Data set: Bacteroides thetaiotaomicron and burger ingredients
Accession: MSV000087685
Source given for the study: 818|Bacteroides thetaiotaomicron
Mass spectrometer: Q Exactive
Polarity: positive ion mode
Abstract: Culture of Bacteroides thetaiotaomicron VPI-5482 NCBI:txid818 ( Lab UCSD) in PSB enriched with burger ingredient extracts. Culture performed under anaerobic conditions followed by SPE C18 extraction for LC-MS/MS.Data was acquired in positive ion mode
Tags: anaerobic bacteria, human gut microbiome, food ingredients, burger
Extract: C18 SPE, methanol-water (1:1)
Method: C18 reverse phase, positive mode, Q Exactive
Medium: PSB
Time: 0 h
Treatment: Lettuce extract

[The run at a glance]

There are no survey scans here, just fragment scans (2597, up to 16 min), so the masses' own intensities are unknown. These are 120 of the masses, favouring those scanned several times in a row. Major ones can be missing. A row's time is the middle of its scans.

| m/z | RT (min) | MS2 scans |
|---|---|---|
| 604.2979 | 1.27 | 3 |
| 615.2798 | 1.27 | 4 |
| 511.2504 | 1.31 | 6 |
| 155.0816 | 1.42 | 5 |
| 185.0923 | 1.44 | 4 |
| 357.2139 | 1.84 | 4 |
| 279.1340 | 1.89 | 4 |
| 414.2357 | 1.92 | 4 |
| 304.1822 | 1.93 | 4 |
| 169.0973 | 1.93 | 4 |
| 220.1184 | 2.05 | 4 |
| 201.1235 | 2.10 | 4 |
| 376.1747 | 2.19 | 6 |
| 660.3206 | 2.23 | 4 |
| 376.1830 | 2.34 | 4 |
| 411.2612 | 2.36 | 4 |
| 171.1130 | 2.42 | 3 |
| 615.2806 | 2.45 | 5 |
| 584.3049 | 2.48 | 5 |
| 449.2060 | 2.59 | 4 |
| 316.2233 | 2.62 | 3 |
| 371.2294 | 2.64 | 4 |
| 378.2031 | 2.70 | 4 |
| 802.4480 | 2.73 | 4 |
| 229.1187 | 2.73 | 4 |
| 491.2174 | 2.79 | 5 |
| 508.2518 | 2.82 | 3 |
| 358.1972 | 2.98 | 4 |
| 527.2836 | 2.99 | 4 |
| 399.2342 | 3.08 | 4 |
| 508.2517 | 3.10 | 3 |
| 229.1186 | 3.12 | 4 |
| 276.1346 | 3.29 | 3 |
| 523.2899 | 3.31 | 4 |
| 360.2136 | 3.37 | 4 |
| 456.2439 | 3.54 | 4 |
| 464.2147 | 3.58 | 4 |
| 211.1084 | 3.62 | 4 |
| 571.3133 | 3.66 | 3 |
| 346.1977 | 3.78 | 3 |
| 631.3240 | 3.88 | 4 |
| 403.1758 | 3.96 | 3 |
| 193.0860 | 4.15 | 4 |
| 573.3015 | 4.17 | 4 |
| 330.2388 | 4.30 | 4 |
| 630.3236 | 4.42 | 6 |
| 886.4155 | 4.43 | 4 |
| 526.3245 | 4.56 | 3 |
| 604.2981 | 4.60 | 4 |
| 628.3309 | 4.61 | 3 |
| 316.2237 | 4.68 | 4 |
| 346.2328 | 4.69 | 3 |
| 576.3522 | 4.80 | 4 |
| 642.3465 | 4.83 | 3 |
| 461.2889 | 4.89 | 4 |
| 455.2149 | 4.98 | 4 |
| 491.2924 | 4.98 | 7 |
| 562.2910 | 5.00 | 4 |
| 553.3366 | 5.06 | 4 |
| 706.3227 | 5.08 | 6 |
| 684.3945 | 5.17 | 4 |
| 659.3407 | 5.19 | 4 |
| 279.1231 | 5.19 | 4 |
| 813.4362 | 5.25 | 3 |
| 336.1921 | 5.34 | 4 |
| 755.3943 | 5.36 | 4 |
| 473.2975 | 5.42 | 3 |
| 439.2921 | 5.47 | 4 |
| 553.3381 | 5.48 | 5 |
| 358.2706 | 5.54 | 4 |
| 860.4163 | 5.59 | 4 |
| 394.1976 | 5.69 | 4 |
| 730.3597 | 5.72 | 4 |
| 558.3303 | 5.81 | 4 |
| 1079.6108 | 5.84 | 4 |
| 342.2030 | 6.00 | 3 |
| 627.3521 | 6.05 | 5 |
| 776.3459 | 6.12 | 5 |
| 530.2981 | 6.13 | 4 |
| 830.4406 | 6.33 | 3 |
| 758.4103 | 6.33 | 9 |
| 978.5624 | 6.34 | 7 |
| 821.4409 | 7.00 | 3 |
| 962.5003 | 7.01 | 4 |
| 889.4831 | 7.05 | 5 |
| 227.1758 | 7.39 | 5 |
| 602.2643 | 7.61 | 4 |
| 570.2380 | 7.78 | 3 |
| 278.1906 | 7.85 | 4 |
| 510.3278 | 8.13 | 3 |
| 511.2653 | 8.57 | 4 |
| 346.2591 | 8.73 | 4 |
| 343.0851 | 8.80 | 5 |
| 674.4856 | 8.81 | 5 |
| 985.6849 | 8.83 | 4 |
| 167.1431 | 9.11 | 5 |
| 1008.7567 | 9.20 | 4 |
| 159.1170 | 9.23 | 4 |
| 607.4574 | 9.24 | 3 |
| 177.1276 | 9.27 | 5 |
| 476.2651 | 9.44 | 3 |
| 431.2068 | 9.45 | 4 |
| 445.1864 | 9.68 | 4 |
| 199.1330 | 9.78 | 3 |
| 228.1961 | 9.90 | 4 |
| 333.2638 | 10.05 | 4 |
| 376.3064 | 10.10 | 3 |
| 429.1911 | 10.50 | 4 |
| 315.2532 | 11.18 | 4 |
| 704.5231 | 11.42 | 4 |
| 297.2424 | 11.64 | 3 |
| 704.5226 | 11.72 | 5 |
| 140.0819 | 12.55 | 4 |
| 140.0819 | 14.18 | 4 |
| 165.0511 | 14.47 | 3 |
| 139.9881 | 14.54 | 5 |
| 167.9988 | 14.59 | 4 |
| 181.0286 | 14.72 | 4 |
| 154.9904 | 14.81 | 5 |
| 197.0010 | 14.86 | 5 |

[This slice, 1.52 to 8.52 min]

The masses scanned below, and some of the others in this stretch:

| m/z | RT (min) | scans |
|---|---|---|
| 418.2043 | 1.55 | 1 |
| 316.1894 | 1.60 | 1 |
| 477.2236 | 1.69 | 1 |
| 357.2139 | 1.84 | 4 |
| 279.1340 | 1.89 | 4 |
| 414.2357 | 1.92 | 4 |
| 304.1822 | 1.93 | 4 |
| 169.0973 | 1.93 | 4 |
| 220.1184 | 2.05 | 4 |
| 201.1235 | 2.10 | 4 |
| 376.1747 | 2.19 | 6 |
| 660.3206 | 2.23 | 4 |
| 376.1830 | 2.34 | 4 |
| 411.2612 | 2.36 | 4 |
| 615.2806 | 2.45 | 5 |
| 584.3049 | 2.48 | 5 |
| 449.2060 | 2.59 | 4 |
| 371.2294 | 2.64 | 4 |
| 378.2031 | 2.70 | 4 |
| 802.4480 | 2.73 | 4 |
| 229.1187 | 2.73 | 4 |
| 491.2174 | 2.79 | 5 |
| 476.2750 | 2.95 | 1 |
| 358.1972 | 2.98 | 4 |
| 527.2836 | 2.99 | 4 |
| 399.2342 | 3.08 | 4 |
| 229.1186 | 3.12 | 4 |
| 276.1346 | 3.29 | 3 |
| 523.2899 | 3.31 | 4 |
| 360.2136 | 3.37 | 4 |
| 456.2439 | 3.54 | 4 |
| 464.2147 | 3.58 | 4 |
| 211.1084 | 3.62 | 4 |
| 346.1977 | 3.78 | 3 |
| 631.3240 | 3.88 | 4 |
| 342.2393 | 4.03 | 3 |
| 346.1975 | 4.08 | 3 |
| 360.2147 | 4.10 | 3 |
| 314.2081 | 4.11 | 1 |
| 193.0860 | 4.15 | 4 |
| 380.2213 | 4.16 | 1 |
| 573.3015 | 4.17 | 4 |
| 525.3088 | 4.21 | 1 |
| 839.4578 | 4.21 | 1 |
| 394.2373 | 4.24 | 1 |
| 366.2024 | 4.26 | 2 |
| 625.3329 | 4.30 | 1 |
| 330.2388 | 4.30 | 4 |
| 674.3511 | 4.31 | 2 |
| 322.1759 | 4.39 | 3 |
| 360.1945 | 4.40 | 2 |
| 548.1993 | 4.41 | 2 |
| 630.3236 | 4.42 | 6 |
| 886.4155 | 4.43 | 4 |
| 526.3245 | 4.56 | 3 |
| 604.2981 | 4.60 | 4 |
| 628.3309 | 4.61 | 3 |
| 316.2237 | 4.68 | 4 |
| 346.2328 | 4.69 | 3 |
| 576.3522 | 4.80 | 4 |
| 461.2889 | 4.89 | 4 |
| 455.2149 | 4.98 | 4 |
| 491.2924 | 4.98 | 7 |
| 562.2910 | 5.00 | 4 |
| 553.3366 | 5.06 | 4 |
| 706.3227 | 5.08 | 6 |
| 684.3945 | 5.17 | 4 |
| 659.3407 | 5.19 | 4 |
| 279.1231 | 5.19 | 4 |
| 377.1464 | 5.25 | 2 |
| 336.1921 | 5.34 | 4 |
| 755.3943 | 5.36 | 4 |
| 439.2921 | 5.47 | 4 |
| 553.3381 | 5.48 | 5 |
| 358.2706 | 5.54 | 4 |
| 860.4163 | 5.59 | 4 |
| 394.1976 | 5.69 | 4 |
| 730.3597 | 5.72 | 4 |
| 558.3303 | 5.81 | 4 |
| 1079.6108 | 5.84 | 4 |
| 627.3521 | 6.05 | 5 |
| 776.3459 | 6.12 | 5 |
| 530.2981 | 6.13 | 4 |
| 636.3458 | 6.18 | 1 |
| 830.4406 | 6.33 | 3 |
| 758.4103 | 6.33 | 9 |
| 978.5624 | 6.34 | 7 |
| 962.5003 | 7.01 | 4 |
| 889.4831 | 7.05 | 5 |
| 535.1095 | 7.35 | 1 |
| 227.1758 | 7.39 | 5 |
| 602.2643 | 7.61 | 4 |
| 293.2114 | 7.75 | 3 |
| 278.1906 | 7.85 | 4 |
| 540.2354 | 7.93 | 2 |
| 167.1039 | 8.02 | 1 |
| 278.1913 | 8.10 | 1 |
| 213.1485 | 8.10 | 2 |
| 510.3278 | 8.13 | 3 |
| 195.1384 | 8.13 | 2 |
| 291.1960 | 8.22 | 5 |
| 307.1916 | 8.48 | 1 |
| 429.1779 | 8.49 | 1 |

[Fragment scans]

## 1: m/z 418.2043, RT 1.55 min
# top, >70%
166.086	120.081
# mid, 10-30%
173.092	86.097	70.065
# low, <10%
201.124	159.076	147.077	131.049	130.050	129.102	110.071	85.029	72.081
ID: By mass alone: 173.092 C7H13N2O3+, 120.081 C8H10N+, 86.097 C5H12N+, 70.065 C4H8N+. Formula: undetermined. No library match.

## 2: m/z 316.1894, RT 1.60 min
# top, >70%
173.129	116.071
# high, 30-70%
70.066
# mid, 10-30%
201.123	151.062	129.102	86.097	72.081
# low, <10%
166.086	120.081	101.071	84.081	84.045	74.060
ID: Fragment formulas: 173.129 C8H17N2O2+, 116.071 C5H10NO2+. Likely formula C14H25N3O5 ([M+H]+, ion C14H26N3O5+).

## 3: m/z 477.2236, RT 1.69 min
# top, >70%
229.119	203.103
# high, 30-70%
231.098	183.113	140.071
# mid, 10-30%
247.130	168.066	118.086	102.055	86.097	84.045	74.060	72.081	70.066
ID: Tentative formulas, best first: C24H33N2O8+, score 0.61. Under C24H33N2O8+: assigned ions: 231.098 C9H15N2O5+, 229.119 C10H17N2O4+, 203.103 C8H15N2O4+, 183.113 C9H15N2O2+, 140.071 C7H10NO2+, 86.097 C5H12N+. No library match.

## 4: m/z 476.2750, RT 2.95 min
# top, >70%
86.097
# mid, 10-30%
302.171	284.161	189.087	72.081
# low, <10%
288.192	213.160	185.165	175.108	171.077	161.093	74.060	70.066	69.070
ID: By mass alone: 171.077 C7H11N2O3+, 86.097 C5H12N+, 72.081 C4H10N+, 70.066 C4H8N+. Tentative formulas, best first: C25H38N3O6+, score 0.09. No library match.

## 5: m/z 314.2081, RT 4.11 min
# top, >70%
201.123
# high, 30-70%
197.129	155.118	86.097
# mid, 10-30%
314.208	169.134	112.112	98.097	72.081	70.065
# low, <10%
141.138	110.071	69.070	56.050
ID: Assigned product ions: 201.123 C9H17N2O3+, 197.129 C10H17N2O2+, 155.118 C8H15N2O+, 86.097 C5H12N+. Likely formula C15H27N3O4 ([M+H]+, ion C15H28N3O4+).

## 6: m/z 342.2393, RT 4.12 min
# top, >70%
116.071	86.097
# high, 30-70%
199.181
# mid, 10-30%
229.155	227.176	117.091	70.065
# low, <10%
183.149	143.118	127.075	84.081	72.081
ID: Assigned ions: 199.181 C11H23N2O+, 116.071 C5H10NO2+, 86.097 C5H12N+, 70.065 C4H8N+. Tentatively Ile-Ile-Pro, CCC(C)C(N)C(=O)NC(C(=O)N1CCCC1C(=O)O)C(C)CC or a related isomer (C17H31N3O4, [M+H]+). Likely class: Carboxylic acids and derivatives.
Candidates for C17H31N3O4 [M+H]+, with the chance of each: 25% Ile-Ile-Pro, CCC(C)C(N)C(=O)NC(C(=O)N1CCCC1C(=O)O)C(C)CC; 8% Ile-Leu-Pro, CCC(C)C(N)C(=O)NC(CC(C)C)C(=O)N1CCCC1C(=O)O; 5% Leu-Ile-Pro, CCC(C)C(NC(=O)C(N)CC(C)C)C(=O)N1CCCC1C(=O)O; 5% Leu-Leu-Pro, CC(C)CC(N)C(=O)NC(CC(C)C)C(=O)N1CCCC1C(=O)O; 57% something else

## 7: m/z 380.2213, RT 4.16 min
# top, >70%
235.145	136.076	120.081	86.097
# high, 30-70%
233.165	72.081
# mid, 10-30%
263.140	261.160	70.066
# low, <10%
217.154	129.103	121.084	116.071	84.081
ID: Tentative formulas, best first: C16H34N3O5S+, score 0.82. Top candidate: [M+H]+ of C16H33N3O5S. Under C16H34N3O5S+: peaks explained: 136.076 C8H10NO+, 120.081 C8H10N+, 86.097 C5H12N+. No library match.

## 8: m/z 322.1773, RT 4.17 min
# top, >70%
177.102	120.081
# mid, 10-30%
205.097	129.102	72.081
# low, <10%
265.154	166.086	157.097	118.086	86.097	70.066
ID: Assigned product ions: 177.102 C10H13N2O+, 120.081 C8H10N+, 72.081 C4H10N+. Likely Gly-Phe-Val, CC(C)C(NC(=O)C(Cc1ccccc1)NC(=O)CN)C(=O)O or a close isomer (C16H23N3O4, [M+H]+). Likely class: Carboxylic acids and derivatives.

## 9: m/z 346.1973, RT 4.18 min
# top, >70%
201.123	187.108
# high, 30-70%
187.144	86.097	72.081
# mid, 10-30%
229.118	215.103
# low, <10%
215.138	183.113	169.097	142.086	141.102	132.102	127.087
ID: Assigned product ions: 201.123 C9H17N2O3+, 187.108 C8H15N2O3+. Tentatively Asp-Val-Leu, CC(C)CC(NC(=O)C(NC(=O)C(N)CC(=O)O)C(C)C)C(=O)O or a related isomer (C15H27N3O6, [M+H]+). Likely class: Polypeptides.
Candidates for C15H27N3O6 [M+H]+, with the chance of each: 29% Asp-Val-Leu, CC(C)CC(NC(=O)C(NC(=O)C(N)CC(=O)O)C(C)C)C(=O)O; 12% Asp-Val-Ile, CCC(C)C(NC(=O)C(NC(=O)C(N)CC(=O)O)C(C)C)C(=O)O; 59% something else

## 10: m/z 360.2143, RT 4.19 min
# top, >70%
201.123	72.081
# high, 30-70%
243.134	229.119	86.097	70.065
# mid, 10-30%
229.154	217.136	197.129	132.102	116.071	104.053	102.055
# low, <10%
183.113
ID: Likely formula C16H29N3O6 ([M+H]+, ion C16H30N3O6+). A better scan would help confirm this.

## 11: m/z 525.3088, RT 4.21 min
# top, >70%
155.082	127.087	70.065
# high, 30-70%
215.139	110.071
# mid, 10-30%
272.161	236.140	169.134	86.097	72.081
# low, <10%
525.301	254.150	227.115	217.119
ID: By mass alone: 155.082 C7H11N2O2+, 127.087 C6H11N2O+, 110.071 C5H8N3+, 72.081 C4H10N+, 70.065 C4H8N+. Formula: undetermined. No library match.

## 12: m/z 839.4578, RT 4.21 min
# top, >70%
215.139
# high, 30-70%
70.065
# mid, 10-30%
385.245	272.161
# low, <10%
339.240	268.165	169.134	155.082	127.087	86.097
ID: By mass alone: 155.082 C7H11N2O2+, 127.087 C6H11N2O+, 70.065 C4H8N+. Formula: undetermined. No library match.

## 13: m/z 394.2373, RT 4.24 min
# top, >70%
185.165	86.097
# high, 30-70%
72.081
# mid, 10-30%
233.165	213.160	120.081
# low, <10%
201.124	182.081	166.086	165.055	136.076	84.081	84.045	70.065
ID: Tentative formulas, best first: C17H36N3O5S+, score 0.53. Top candidate: [M+H]+ of C17H35N3O5S. Under C17H36N3O5S+: fragment formulas: 185.165 C10H21N2O+, 86.097 C5H12N+. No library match.

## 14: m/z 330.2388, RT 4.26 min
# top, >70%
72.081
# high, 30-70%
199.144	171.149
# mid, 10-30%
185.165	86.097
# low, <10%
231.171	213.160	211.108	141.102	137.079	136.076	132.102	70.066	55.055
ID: Assigned ions: 213.160 C11H21N2O2+, 199.144 C10H19N2O2+, 185.165 C10H21N2O+, 171.149 C9H19N2O+, 86.097 C5H12N+, 72.081 C4H10N+. Likely formula C16H31N3O4 ([M+H]+, ion C16H32N3O4+).
Candidates for C16H31N3O4 [M+H]+, with the chance of each: 29% Val-Val-Leu, CC(C)CC(NC(=O)C(NC(=O)C(N)C(C)C)C(C)C)C(=O)O; 18% Val-Val-Ile, CCC(C)C(NC(=O)C(NC(=O)C(N)C(C)C)C(C)C)C(=O)O; 53% something else

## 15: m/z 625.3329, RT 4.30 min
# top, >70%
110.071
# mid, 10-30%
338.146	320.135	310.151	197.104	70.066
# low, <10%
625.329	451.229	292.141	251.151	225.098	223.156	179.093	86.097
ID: Fragment formulas: 338.146 C14H20N5O5+, 197.104 C8H13N4O2+, 110.071 C5H8N3+, 70.066 C4H8N+. Likely formula C27H44N8O9 ([M+H]+, ion C27H45N8O9+).

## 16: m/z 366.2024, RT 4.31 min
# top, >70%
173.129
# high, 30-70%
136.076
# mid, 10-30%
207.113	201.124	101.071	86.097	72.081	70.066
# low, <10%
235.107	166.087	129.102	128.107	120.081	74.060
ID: Fragment formulas: 207.113 C11H15N2O2+, 173.129 C8H17N2O2+, 136.076 C8H10NO+. Tentatively Thr-Val-Phe, CC(C)C(NC(=O)C(N)C(C)O)C(=O)NC(Cc1ccccc1)C(=O)O or a related isomer (C18H27N3O5, [M+H]+). Likely class: Polypeptides.

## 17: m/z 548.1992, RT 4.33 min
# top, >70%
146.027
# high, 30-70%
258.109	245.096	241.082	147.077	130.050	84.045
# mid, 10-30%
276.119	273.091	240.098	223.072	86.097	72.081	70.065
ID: By mass alone: 147.077 C5H11N2O3+, 130.050 C5H8NO3+, 84.045 C4H6NO+, 72.081 C4H10N+, 70.065 C4H8N+. Formula: undetermined. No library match.

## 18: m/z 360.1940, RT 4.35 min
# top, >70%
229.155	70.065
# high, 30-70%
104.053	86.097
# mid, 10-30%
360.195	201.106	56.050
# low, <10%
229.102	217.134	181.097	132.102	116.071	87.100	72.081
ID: Peaks explained: 229.155 C11H21N2O3+, 104.053 C4H10NS+, 86.097 C5H12N+, 70.065 C4H8N+. Likely formula C16H29N3O4S ([M+H]+, ion C16H30N3O4S+). Likely class: Carboxylic acids and derivatives.
Candidates for C16H29N3O4S [M+H]+, with the chance of each: 20% Met-Pro-Leu, CSCCC(N)C(=O)N1CCCC1C(=O)NC(CC(C)C)C(=O)O; 17% Met-Pro-Ile, CCC(C)C(NC(=O)C1CCCN1C(=O)C(N)CCSC)C(=O)O; 63% something else

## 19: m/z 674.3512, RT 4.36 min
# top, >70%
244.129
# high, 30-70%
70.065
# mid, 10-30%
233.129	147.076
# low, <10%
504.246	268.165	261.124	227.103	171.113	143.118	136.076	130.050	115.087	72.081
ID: Assigned ions: 244.129 C10H18N3O4+, 147.076 C5H11N2O3+, 70.065 C4H8N+. Tentatively CC(N)C(=O)NC(C(=O)N1CCCC1C(=O)NC(Cc1ccc(O)cc1)C(=O)N1CCCC1C(=O)NC(CCC(N)=O)C(=O)O)C(C)C or a related isomer (C32H47N7O9, [M+H]+). Likely class: Carboxylic acids and derivatives.
Candidates for C32H47N7O9 [M+H]+, with the chance of each: 37% CC(N)C(=O)NC(C(=O)N1CCCC1C(=O)NC(Cc1ccc(O)cc1)C(=O)N1CCCC1C(=O)NC(CCC(N)=O)C(=O)O)C(C)C; 63% something else

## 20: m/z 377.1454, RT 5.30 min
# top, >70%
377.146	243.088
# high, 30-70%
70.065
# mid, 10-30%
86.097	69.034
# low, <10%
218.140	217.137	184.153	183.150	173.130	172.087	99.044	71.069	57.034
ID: Fragment formulas: 243.088 C12H11N4O2+, 86.097 C5H12N+, 70.065 C4H8N+. [M+H]+ of C17H20N4O6; best candidate, uncertain: Riboflavin, Cc1cc2nc3c(=O)[nH]c(=O)nc-3n(CC(O)C(O)C(O)CO)c2cc1C. Likely class: Pteridines and derivatives.
Candidates for C17H20N4O6 [M+H]+, with the chance of each: 69% Riboflavin, Cc1cc2nc3c(=O)[nH]c(=O)nc-3n(CC(O)C(O)C(O)CO)c2cc1C; 10% Cc1cc2nc3[nH]c(=O)n(CC(O)C(O)C(O)CO)c(=O)c3nc2cc1C; 7% Cc1cc2nc(-c3nnco3)c(=O)n(CC(O)C(O)C(O)CO)c2cc1C; 4% Cc1cccc2c1nc1c(=O)n(C)c(=O)nc-1n2CC(O)C(O)C(O)CO; 10% something else

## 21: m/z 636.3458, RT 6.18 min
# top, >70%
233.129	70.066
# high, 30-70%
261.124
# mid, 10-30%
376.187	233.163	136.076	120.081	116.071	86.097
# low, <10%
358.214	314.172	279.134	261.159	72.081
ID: By mass alone: 136.076 C8H10NO+, 120.081 C8H10N+, 116.071 C5H10NO2+, 86.097 C5H12N+, 70.066 C4H8N+. Formula: undetermined. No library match.

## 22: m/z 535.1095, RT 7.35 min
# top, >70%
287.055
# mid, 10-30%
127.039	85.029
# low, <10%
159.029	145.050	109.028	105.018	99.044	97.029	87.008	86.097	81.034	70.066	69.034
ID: Peaks explained: 287.055 C15H11O6+, 159.029 C6H7O5+, 127.039 C6H7O3+, 109.028 C6H5O2+, 85.029 C4H5O2+, 81.034 C5H5O+. Likely UNII-Y21Y84KXUM, O=C(O)CC(=O)OCC1OC(Oc2c(-c3ccc(O)cc3)oc3cc(O)cc(O)c3c2=O)C(O)C(O)C1O or a close isomer (C24H22O14, [M+H]+). Likely class: Flavonoids.

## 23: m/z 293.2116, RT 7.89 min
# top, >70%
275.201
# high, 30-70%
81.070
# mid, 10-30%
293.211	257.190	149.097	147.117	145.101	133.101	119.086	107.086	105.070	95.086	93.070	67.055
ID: Assigned product ions: 275.201 C18H27O2+, 81.070 C6H9+. Ion formula C18H29O3+; adduct and structure open. Likely class: Fatty Acyls.

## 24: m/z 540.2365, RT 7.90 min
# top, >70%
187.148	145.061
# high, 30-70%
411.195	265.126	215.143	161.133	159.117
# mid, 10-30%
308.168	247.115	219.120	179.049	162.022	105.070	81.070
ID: Fragment formulas: 411.195 C20H31N2O5S+, 187.148 C14H19+, 145.061 C5H9N2O3+. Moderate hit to Inunolide-Glutathione, CC1=CCC2C(CC(C)=CCC1)OC(=O)C2CSCC(NC(=O)CCC(N)C(=O)O)C(=O)NCC(=O)O; C25H37N3O8S as [M+H]+. The formula is firmer than the structure.

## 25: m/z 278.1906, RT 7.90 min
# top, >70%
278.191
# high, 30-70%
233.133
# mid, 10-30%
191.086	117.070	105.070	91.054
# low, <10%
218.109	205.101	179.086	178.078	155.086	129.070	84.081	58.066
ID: Losses: C2H7N (dimethylamine or ethylamine) to 233.133. Characteristic ions: 91.054 benzyl/tropylium. [M+H]+, C20H23N, CN(C)CCC=C1c2ccccc2CCc2ccccc21, Amitriptyline [level 2]. (Benzenoids > Dibenzocycloheptenes)

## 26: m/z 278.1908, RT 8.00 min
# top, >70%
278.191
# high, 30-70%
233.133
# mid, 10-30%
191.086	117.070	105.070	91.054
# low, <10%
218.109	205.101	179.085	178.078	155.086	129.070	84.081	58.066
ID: Losses: C2H7N (dimethylamine or ethylamine) to 233.133. Diagnostic: 91.054 benzyl/tropylium. [M+H]+ of Amitriptyline (C20H23N); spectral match. CN(C)CCC=C1c2ccccc2CCc2ccccc21 Regioisomers cannot be ruled out by MS2.

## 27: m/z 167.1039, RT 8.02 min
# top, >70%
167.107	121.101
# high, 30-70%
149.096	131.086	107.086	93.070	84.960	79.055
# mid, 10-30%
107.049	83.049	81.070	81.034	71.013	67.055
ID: Assigned product ions: 149.096 C10H13O+, 131.086 C10H11+, 121.101 C9H13+, 107.086 C8H11+, 93.070 C7H9+, 79.055 C6H7+. Ion formula C10H15O2+; adduct and structure open.

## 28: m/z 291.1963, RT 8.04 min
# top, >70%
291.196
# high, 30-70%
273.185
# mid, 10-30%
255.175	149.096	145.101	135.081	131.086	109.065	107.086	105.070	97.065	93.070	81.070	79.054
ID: Assigned ions: 273.185 C18H25O2+, 109.065 C7H9O+, 81.070 C6H9+. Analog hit: FA 18:2;O3 | [M+H-2H2O]+ | delta -2.0157 | -H2. Ion formula C18H27O3+. The scaffold is a hypothesis.

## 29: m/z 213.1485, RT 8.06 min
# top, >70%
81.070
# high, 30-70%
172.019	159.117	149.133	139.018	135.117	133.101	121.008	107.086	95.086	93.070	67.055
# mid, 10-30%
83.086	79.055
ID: Fragment formulas: 93.070 C7H9+, 81.070 C6H9+. Ion formula C12H21O3+; adduct and structure open.

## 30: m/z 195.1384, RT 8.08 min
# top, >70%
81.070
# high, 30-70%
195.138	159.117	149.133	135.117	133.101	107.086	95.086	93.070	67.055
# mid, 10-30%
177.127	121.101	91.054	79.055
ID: Assigned ions: 149.133 C11H17+, 135.117 C10H15+, 133.101 C10H13+, 93.070 C7H9+, 81.070 C6H9+, 67.055 C5H7+. Ion formula C12H19O2+; adduct and structure open.

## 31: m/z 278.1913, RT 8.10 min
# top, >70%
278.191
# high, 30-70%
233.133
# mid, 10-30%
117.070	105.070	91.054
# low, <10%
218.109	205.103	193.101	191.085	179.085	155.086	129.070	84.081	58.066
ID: Losses: C2H7N (dimethylamine or ethylamine) to 233.133. Marker ions: 91.054 benzyl/tropylium. C20H23N, seen as [M+H]+. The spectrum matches Amitriptyline, C1Cc2ccccc2C(=CCCN(C)C)c2ccccc21 (MSI level 2). Stereochemistry is not determined.

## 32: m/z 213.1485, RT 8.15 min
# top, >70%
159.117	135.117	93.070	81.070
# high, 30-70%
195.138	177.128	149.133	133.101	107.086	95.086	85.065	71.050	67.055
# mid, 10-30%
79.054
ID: Fragments: 159.117 C12H15+, 135.117 C10H15+, 93.070 C7H9+, 81.070 C6H9+. Ion formula C12H21O3+; adduct and structure open.

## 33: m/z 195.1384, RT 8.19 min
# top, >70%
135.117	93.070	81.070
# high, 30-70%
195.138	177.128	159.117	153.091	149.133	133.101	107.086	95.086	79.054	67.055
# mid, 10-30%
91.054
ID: Ion formula C12H19O2+; adduct and structure open.

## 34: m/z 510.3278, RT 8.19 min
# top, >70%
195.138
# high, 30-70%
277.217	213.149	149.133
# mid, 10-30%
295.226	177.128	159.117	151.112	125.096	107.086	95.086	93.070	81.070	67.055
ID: Fragments: 277.217 C18H29O2+, 213.149 C12H21O3+, 195.138 C12H19O2+. Likely formula C24H44O10 ([M+NH4]+, ion C24H48NO10+). Likely class: Fatty Acyls.

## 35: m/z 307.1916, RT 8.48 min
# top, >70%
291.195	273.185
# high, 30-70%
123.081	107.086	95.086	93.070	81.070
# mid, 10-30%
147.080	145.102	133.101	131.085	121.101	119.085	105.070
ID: Assigned product ions: 145.102 C11H13+, 123.081 C8H11O+, 107.086 C8H11+, 95.086 C7H11+, 93.070 C7H9+, 81.070 C6H9+. Ion formula C18H27O4+; adduct and structure open.

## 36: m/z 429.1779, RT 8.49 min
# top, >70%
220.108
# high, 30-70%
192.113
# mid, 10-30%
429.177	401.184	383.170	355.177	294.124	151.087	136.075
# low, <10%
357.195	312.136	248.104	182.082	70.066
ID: Losses from the precursor: CO to 401.184, C2H2O3 to 355.177. Assigned product ions: 401.184 C20H25N4O5+, 383.170 C20H23N4O4+, 355.177 C19H23N4O3+, 220.108 C11H14N3O2+, 192.113 C10H14N3O+, 151.087 C8H11N2O+. Best ion formula, uncertain: C21H25N4O6+.

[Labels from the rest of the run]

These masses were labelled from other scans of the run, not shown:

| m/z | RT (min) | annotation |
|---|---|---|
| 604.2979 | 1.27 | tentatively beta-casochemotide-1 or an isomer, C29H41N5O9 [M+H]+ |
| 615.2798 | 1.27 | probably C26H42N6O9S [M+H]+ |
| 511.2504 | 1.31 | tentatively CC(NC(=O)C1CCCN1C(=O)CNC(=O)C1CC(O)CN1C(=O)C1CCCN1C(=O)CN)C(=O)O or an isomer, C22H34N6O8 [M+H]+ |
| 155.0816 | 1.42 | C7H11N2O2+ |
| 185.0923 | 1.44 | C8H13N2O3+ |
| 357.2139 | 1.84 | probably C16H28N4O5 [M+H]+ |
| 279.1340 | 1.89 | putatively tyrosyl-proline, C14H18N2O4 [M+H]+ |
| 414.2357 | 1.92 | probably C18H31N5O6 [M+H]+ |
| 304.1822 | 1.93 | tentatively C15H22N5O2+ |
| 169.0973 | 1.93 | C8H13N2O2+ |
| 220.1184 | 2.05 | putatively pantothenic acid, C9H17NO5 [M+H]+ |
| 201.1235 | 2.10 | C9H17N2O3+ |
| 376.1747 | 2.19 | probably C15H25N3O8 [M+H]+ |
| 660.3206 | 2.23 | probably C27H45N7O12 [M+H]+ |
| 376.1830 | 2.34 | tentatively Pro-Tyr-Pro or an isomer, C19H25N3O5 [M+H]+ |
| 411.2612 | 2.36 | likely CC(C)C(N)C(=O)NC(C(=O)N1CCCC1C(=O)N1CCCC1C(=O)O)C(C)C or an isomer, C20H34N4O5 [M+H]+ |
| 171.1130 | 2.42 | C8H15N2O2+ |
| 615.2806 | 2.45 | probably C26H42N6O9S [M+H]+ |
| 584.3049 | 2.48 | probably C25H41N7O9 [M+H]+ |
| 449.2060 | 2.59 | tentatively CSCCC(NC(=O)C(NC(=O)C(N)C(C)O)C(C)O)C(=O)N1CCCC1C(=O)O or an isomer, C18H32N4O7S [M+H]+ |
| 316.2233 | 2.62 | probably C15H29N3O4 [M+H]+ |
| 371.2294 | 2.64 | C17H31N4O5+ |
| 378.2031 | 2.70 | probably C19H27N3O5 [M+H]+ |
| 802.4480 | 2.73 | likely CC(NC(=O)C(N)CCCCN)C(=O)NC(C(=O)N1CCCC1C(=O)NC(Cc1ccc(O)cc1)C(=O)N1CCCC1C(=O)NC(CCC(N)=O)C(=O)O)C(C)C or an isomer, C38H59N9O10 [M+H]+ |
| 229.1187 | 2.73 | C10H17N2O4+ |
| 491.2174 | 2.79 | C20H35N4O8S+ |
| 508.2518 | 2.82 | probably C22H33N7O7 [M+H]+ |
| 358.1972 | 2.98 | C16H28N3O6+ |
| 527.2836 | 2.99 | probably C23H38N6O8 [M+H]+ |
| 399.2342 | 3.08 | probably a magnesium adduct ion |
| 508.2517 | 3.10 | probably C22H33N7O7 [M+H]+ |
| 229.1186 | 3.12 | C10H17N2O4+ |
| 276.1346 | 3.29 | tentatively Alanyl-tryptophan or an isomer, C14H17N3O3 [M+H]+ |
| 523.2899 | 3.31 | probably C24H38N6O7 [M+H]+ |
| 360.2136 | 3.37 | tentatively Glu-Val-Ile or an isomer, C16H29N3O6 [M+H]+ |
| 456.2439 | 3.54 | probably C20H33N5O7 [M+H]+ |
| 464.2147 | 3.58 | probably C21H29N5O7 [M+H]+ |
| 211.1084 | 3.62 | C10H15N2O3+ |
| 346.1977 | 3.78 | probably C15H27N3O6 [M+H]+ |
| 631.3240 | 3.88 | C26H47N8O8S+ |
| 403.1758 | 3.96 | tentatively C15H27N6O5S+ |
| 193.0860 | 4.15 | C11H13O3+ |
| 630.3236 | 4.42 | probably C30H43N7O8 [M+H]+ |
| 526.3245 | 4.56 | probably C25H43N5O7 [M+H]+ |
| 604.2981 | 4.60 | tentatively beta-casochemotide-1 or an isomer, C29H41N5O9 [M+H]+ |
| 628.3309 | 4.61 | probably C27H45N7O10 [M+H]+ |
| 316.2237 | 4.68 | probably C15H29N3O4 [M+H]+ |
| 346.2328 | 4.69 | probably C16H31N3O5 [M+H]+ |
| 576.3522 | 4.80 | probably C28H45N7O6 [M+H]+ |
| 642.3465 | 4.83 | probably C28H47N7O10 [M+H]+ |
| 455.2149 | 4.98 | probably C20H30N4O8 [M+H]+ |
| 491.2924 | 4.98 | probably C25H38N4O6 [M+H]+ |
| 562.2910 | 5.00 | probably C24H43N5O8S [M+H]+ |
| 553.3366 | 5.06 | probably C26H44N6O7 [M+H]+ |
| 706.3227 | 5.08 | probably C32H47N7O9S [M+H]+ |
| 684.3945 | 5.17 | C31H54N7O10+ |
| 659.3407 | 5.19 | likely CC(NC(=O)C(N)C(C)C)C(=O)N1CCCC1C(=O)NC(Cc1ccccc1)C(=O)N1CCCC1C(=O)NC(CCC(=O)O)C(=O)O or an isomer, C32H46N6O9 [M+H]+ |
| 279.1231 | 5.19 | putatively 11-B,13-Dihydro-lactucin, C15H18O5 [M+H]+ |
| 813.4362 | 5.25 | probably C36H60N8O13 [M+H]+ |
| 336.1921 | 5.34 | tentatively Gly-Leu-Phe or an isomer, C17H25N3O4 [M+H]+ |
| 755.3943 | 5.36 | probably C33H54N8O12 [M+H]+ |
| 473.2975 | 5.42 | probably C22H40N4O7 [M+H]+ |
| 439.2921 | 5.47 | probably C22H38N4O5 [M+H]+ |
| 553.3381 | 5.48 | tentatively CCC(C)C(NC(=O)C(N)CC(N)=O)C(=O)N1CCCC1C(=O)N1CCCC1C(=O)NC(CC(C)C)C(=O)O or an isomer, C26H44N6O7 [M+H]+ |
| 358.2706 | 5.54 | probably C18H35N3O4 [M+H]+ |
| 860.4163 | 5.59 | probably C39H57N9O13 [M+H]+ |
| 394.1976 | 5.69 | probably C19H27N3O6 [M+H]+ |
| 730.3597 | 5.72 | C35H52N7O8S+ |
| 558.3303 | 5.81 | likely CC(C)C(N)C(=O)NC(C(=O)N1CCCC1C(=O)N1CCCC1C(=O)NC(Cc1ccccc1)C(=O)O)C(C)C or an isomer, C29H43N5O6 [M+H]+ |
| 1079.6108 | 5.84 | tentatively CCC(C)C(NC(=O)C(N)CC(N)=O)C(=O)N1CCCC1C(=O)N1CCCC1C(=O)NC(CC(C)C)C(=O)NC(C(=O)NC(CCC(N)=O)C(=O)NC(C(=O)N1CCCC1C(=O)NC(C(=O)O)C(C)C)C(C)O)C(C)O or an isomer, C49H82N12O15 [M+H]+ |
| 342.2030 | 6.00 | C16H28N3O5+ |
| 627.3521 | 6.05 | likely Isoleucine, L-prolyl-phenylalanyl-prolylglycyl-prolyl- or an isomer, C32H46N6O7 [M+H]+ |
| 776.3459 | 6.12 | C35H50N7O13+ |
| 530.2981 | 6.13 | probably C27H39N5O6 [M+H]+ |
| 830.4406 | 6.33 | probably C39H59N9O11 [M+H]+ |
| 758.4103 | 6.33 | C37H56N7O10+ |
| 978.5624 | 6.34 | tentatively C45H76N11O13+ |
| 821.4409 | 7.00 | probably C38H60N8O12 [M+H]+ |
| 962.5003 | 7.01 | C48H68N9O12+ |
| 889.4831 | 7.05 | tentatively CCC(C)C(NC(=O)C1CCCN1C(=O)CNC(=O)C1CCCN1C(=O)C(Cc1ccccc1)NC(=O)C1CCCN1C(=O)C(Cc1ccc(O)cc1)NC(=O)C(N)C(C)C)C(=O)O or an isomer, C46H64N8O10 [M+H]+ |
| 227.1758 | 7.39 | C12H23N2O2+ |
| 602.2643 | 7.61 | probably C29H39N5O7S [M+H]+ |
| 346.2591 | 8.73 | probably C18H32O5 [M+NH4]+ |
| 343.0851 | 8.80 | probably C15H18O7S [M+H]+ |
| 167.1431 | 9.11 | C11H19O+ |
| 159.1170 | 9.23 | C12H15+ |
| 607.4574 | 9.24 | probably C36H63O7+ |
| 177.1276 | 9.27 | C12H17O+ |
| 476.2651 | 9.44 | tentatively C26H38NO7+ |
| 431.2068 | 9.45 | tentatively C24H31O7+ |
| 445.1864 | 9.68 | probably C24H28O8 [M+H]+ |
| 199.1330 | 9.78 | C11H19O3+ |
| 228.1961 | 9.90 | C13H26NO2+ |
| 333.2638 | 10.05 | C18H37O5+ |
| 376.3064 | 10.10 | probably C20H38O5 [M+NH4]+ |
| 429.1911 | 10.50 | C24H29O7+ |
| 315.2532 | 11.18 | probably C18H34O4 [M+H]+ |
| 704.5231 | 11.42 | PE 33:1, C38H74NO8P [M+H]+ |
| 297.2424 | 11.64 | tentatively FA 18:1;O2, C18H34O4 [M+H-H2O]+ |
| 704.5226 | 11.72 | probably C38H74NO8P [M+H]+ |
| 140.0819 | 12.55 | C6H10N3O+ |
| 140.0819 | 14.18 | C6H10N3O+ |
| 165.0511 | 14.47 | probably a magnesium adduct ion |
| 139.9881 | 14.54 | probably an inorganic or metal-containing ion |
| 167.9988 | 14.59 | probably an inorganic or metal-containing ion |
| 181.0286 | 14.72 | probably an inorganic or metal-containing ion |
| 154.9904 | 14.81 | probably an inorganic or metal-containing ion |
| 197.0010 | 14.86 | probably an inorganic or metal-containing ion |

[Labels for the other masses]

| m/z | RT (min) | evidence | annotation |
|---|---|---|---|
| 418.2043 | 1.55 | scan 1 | no label |
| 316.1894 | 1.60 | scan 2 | probably C14H25N3O5 [M+H]+ |
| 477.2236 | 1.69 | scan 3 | no label |
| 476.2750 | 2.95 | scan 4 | no label |
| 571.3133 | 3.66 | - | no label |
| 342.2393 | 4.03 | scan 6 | tentatively Ile-Ile-Pro or an isomer, C17H31N3O4 [M+H]+ |
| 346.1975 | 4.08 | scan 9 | tentatively Asp-Val-Leu or an isomer, C15H27N3O6 [M+H]+ |
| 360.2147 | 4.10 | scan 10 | probably C16H29N3O6 [M+H]+ |
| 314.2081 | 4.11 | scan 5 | probably C15H27N3O4 [M+H]+ |
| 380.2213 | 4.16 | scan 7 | no label |
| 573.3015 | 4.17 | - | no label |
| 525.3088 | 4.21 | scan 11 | no label |
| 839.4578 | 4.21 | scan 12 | no label |
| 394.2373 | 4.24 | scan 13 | no label |
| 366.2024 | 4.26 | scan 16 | tentatively Thr-Val-Phe or an isomer, C18H27N3O5 [M+H]+ |
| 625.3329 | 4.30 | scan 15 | probably C27H44N8O9 [M+H]+ |
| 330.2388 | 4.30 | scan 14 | probably C16H31N3O4 [M+H]+ |
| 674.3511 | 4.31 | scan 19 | tentatively CC(N)C(=O)NC(C(=O)N1CCCC1C(=O)NC(Cc1ccc(O)cc1)C(=O)N1CCCC1C(=O)NC(CCC(N)=O)C(=O)O)C(C)C or an isomer, C32H47N7O9 [M+H]+ |
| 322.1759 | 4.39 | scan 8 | likely Gly-Phe-Val or an isomer, C16H23N3O4 [M+H]+ |
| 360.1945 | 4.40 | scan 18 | probably C16H29N3O4S [M+H]+ |
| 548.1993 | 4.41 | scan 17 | no label |
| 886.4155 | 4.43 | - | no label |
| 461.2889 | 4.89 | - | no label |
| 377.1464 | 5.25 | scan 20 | tentatively Riboflavin, C17H20N4O6 [M+H]+ |
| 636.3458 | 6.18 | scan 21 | no label |
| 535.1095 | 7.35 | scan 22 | likely UNII-Y21Y84KXUM or an isomer, C24H22O14 [M+H]+ |
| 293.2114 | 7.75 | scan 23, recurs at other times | C18H29O3+ (perhaps background, or a peak's tail) |
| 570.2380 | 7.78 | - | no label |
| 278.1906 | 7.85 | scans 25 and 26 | putatively Amitriptyline, C20H23N [M+H]+ |
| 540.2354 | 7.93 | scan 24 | tentatively Inunolide-Glutathione or an isomer, C25H37N3O8S [M+H]+ |
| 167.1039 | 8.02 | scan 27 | C10H15O2+ |
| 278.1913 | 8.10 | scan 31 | putatively Amitriptyline, C20H23N [M+H]+ |
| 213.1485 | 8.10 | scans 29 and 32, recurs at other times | C12H21O3+ (perhaps background, or a peak's tail) |
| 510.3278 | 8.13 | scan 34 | probably C24H44O10 [M+NH4]+ |
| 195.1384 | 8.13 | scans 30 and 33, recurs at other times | C12H19O2+ (perhaps background, or a peak's tail) |
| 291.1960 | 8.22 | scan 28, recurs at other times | C18H27O3+ (perhaps background, or a peak's tail) |
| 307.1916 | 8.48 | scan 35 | C18H27O4+ |
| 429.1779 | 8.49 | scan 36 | tentatively C21H25N4O6+ |
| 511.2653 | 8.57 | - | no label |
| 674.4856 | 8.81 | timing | probably [2M+NH4]+ of the molecule that gives 346.2591 (C18H32O5) |
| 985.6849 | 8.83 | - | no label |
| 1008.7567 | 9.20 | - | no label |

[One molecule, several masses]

- At 8.73 min, 2 masses probably come from one molecule, C18H32O5: 346.2591 [M+NH4]+ and 674.4856 [2M+NH4]+.